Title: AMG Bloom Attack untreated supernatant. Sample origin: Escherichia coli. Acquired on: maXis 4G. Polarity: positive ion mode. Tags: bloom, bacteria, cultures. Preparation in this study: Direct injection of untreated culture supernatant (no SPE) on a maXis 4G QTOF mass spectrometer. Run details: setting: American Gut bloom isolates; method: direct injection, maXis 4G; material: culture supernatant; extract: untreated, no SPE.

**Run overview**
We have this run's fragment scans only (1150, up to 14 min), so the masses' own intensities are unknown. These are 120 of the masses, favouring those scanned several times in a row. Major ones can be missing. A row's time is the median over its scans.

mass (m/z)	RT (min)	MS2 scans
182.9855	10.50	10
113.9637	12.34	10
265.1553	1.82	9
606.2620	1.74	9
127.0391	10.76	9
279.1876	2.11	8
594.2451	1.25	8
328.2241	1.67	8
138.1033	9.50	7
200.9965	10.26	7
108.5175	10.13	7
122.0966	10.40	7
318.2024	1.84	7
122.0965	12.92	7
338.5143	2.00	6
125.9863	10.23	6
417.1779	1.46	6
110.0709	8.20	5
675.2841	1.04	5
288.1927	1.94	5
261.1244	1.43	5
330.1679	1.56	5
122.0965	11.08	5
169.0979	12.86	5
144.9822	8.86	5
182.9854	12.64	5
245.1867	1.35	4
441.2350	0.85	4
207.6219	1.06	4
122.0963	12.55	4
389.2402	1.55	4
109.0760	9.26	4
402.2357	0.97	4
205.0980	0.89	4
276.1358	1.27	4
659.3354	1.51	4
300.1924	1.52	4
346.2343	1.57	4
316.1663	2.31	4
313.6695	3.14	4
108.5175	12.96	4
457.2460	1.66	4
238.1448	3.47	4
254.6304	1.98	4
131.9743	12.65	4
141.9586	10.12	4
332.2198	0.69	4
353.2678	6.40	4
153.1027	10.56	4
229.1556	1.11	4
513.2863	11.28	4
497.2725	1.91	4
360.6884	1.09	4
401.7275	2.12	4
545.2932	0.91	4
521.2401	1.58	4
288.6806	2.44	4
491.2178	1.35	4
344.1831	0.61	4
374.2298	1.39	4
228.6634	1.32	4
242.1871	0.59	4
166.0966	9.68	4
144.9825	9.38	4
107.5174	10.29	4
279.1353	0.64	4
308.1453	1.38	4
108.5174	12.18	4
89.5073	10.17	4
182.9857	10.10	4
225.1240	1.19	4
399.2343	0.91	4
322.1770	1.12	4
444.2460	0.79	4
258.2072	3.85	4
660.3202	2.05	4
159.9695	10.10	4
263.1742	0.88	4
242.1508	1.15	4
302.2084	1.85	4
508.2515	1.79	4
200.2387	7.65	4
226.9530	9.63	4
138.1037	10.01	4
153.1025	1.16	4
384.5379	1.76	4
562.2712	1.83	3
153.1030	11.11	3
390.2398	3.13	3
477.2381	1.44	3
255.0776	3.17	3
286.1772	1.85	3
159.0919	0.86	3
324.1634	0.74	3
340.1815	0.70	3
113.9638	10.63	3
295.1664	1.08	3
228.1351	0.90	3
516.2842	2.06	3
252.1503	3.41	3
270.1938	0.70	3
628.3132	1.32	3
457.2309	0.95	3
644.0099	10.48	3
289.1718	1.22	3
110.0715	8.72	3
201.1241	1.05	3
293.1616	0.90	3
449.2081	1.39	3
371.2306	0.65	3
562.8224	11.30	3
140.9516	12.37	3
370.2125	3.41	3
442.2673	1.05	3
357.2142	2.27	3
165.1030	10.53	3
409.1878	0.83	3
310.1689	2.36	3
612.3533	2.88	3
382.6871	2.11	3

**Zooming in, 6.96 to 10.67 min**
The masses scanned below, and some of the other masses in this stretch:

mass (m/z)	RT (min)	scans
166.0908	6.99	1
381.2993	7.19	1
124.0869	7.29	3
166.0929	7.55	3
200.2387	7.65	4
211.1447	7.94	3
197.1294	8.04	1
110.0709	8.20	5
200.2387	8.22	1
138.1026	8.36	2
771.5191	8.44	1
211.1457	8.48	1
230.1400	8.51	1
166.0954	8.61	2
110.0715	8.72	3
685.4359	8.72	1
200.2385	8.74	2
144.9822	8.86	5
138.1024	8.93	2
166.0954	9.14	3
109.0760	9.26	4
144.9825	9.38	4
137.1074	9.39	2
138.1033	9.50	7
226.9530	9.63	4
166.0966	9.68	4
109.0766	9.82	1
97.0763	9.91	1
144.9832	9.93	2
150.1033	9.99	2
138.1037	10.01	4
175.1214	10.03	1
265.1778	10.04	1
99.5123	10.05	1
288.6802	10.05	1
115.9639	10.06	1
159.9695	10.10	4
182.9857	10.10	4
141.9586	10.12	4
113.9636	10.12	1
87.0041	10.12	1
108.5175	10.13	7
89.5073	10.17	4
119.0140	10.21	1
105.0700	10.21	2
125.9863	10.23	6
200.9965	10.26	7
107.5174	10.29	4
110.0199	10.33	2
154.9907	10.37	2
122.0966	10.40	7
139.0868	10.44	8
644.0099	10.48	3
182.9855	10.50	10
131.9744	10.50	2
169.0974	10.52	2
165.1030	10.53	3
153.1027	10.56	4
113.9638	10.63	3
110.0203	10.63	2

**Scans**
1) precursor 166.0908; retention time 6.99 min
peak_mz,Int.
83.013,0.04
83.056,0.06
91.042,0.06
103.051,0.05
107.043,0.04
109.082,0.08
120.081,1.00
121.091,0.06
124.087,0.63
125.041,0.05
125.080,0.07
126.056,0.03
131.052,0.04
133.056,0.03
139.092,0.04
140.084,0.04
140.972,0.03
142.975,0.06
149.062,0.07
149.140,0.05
Formula: undetermined. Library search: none.

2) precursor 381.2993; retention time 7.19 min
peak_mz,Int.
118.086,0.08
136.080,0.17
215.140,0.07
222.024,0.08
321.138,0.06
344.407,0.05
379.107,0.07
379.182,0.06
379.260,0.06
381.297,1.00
Ion formula C21H42NaO4+; adduct and structure open. Another ion of the same compound would help confirm this.

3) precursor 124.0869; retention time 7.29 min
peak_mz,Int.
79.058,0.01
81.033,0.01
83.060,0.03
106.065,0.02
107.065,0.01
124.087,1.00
Ion formula C6H10N3+; adduct and structure open.
Assigned peaks: 124.087 C6H10N3+ (precursor); 83.060 C4H7N2+; 81.033 C3H3N3+•

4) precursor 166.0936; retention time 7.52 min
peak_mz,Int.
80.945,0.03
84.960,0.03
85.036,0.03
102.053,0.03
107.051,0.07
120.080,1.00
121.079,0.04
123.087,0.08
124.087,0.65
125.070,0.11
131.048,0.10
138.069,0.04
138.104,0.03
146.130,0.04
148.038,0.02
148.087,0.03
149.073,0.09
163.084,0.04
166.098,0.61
Formula: undetermined. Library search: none.

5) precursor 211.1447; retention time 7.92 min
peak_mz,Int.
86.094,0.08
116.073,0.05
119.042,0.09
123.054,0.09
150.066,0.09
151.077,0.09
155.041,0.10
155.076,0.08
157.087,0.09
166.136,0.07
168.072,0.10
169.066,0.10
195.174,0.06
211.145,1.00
Best ion formula, uncertain: C11H19N2O2+.

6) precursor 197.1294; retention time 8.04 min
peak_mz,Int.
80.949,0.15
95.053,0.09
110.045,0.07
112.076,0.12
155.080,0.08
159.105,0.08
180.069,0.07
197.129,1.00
Likely formula C10H16N2O2 ([M+H]+, ion C10H17N2O2+).

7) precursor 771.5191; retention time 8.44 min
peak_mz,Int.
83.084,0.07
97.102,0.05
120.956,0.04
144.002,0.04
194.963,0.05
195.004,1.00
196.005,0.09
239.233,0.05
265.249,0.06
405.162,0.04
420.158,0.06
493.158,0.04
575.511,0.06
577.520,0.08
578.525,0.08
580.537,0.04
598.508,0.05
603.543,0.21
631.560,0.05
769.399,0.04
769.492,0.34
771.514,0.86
Likely formula C40H77O10P ([M+Na]+, ion C40H77NaO10P+). Likely class: Glycerophospholipids.
Assigned peaks: 771.514 C40H77NaO10P+ (precursor); 265.249 C16H34NaO+; 195.004 C3H9NaO6P+; 97.102 C7H13+

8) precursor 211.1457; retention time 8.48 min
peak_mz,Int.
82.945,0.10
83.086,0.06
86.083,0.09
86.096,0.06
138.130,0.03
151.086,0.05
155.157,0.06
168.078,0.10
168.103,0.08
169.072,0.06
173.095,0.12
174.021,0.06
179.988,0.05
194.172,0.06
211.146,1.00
Best ion formula, uncertain: C11H19N2O2+. A better scan would help confirm this.

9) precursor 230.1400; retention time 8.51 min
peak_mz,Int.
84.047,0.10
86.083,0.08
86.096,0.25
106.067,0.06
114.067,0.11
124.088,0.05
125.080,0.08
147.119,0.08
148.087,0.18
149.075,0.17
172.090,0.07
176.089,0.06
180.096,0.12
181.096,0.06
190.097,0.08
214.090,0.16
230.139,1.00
By mass alone: 148.087 C8H10N3+, 86.096 C5H12N+. Often a marker: 86.096 (leucine or isoleucine immonium); isomers are possible. Formula: undetermined. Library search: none.

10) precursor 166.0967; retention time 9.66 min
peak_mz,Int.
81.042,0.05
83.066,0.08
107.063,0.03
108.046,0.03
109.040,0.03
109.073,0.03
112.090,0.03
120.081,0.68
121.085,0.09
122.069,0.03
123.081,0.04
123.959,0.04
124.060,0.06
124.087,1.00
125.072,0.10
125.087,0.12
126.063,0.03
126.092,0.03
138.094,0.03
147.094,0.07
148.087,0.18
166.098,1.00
Likely formula C8H11N3O ([M+H]+, ion C8H12N3O+).
Possible structures for C8H11N3O [M+H]+ (probability): N-(2,5-dimethylpyrimidin-4-yl)acetamide, CC(=O)Nc1nc(C)ncc1C (in silico) (0.08); N-(4,6-dimethylpyrimidin-2-yl)acetamide, CC(=O)Nc1nc(C)cc(C)n1 (0.03); something else (0.89)
Assigned peaks: 166.098 C8H12N3O+ (precursor); 148.087 C8H10N3+; 124.087 C6H10N3+

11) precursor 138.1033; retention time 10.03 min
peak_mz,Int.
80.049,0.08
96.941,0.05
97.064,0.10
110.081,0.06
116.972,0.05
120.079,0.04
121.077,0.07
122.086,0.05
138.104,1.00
Likely formula C7H11N3 ([M+H]+, ion C7H12N3+).
Possible structures for C7H11N3 [M+H]+ (probability): 4,5,6,7-tetrahydro-1H-indazol-5-amine, NC1CCc2[nH]ncc2C1 (0.12); 4-methanimidoyl-5-methyliminopenta-1,3-dien-3-amine, C=CC(N)=C(C=N)C=NC (0.05); N'-(2-iminoethyl)penta-2,4-dienimidamide, C=CC=CC(N)=NCC=N (0.04); something else (0.79)
Assigned peaks: 138.104 C7H12N3+ (precursor); 121.077 C7H9N2+; 80.049 C5H6N+

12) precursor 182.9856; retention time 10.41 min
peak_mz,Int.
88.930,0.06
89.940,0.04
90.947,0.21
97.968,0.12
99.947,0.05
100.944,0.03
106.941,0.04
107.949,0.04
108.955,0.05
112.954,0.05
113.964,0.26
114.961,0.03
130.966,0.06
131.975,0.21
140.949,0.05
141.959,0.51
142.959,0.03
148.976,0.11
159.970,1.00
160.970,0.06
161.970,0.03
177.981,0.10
Likely inorganic or metal-containing ion.

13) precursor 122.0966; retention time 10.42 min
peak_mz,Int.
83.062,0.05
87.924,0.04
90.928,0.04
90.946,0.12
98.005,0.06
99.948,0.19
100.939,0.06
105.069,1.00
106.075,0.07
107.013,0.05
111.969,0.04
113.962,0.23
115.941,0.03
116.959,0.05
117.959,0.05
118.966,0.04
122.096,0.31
Ion formula C8H12N+; adduct and structure open. A better scan would help confirm this.

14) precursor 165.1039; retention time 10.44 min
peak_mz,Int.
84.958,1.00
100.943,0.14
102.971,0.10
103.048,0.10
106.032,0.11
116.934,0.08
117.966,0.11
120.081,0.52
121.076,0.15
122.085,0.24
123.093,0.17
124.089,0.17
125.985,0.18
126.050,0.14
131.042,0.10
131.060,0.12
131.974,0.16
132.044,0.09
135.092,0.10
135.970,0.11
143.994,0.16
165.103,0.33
Losses from the precursor: C2H2O to 123.093. By mass alone: 123.093 C7H11N2+, 121.076 C7H9N2+, 120.081 C8H10N+. Often a marker: 120.081 (phenylalanine immonium); isomers are possible. Formula: undetermined. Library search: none.

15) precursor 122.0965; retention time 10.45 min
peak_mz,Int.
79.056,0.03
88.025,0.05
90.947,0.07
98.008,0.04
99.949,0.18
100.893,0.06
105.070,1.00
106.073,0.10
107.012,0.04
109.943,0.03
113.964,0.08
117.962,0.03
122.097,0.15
Ion formula C8H12N+; adduct and structure open. Likely class: Benzene and substituted derivatives. A better scan would help confirm this.
Assigned peaks: 122.097 C8H12N+ (precursor); 105.070 C8H9+

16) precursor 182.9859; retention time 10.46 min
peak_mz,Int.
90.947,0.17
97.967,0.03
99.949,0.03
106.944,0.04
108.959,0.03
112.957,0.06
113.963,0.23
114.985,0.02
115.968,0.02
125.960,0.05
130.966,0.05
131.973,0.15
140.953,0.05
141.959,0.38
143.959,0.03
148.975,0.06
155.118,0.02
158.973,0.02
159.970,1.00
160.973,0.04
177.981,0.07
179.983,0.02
Likely inorganic or metal-containing ion.

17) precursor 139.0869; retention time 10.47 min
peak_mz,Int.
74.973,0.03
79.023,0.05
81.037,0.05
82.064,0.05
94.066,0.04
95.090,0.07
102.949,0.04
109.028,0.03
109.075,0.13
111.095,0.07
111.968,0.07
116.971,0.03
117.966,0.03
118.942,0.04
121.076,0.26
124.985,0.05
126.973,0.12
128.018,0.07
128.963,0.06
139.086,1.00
Likely formula C7H10N2O ([M+H]+, ion C7H11N2O+).

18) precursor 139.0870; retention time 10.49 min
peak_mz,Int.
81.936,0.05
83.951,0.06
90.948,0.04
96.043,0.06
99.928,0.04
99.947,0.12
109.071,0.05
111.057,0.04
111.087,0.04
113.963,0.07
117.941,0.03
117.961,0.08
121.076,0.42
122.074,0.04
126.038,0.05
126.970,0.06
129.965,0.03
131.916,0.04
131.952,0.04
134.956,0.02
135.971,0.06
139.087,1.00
Best ion formula, uncertain: C7H11N2O+.

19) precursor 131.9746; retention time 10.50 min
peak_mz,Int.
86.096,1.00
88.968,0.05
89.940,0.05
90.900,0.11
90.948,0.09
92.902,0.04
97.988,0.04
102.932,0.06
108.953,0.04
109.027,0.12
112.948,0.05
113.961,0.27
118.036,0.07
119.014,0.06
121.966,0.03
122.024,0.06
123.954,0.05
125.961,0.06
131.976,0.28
Likely iron adduct ion: FeC2H6NO2+. A better scan would help confirm this.

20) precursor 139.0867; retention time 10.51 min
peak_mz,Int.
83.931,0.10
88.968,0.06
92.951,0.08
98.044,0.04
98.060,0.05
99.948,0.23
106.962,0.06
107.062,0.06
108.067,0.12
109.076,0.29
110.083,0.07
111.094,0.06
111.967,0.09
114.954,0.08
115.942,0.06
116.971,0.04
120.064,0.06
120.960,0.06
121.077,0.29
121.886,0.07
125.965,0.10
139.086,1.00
Likely formula C7H10N2O ([M+H]+, ion C7H11N2O+).

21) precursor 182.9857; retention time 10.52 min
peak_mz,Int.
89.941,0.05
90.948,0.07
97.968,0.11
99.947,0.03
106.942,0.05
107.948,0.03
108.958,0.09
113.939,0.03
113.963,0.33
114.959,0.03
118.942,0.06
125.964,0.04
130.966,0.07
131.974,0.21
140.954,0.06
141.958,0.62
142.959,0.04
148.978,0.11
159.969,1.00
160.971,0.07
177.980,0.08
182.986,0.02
Likely inorganic or metal-containing ion.

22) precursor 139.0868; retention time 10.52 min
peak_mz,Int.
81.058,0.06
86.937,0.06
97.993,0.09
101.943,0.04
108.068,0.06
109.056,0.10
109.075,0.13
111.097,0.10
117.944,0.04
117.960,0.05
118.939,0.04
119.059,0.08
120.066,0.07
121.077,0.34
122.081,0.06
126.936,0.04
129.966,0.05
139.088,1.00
Losses from the precursor: H2O to 121.077, CH2O to 109.075. Candidate ion formulas, none certain: C7H11N2O+, score 0.79. The first would be C7H10N2O as [M+H]+. Under C7H11N2O+: assigned product ions: 121.077 C7H9N2+, 109.075 C6H9N2+. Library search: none.

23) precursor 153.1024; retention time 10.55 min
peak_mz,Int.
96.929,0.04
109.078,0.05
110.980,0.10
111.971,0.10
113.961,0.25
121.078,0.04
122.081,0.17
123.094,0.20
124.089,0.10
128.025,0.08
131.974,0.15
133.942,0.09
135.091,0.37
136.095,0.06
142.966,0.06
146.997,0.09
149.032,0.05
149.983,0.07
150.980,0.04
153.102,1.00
Best ion formula, uncertain: C8H13N2O+.

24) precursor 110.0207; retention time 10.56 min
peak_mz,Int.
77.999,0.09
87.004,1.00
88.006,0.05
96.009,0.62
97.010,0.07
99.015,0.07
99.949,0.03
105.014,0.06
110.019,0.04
Likely inorganic or metal-containing ion. A better scan would help confirm this.

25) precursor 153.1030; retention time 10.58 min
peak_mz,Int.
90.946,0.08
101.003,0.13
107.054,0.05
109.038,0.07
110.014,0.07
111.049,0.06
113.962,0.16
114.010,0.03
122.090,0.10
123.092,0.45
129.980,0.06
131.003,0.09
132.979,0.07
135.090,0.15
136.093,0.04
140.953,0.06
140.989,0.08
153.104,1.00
Likely formula C8H12N2O ([M+H]+, ion C8H13N2O+).

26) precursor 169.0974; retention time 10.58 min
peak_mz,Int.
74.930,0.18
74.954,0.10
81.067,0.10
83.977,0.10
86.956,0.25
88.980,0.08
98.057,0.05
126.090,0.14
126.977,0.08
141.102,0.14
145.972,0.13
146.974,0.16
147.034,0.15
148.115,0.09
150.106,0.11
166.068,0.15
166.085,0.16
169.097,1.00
Likely formula C8H12N2O2 ([M+H]+, ion C8H13N2O2+). Much of the strong signal is not assigned to this ion.

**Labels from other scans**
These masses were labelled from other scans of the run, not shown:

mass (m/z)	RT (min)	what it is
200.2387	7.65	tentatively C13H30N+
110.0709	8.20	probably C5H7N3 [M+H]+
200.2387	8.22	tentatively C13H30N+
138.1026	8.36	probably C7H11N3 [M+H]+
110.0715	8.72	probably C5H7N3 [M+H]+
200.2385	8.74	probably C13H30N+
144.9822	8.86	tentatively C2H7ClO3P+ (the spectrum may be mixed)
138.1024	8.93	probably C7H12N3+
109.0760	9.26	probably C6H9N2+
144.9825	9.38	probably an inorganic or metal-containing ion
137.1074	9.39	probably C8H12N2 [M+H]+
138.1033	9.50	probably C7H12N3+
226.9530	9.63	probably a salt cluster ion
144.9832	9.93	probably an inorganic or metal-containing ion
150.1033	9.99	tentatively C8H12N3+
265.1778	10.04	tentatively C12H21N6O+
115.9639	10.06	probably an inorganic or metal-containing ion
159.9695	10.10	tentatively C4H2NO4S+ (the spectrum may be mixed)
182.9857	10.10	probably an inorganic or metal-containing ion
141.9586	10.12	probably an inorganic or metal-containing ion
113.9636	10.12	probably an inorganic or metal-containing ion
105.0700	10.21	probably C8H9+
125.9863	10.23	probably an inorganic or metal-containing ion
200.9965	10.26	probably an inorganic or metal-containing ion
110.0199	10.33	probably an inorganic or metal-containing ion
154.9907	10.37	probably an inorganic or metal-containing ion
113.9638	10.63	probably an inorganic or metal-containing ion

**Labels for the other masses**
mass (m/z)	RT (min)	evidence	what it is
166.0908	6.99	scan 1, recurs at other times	unlabelled (perhaps background, or a peak's tail)
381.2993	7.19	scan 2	probably C21H42NaO4+
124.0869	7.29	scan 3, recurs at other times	C6H10N3+ (perhaps background, or a peak's tail)
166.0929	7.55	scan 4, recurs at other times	unlabelled (perhaps background, or a peak's tail)
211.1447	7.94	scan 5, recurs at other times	tentatively C11H19N2O2+ (perhaps background, or a peak's tail)
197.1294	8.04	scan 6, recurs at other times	probably C10H16N2O2 [M+H]+ (perhaps background, or a peak's tail)
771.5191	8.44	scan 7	probably C40H77O10P [M+Na]+
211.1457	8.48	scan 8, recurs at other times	tentatively C11H19N2O2+ (perhaps background, or a peak's tail)
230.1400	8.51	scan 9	unlabelled
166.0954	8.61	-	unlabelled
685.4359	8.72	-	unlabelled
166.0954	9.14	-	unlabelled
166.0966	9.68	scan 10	probably C8H11N3O [M+H]+
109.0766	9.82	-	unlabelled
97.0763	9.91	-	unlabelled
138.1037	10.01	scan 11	probably C7H11N3 [M+H]+
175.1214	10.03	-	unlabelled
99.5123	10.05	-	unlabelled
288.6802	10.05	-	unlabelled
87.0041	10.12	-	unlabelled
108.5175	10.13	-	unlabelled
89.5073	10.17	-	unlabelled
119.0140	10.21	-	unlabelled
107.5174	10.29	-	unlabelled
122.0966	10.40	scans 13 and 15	probably C8H12N+
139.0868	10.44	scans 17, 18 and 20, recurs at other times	probably C7H10N2O [M+H]+ (perhaps background, or a peak's tail)
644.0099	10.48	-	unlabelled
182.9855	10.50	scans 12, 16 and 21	probably an inorganic or metal-containing ion
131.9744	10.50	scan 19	probably an iron adduct ion
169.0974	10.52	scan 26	probably C8H12N2O2 [M+H]+ (the spectrum may be mixed)
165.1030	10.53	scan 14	unlabelled
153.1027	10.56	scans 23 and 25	probably C8H12N2O [M+H]+
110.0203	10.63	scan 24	probably an inorganic or metal-containing ion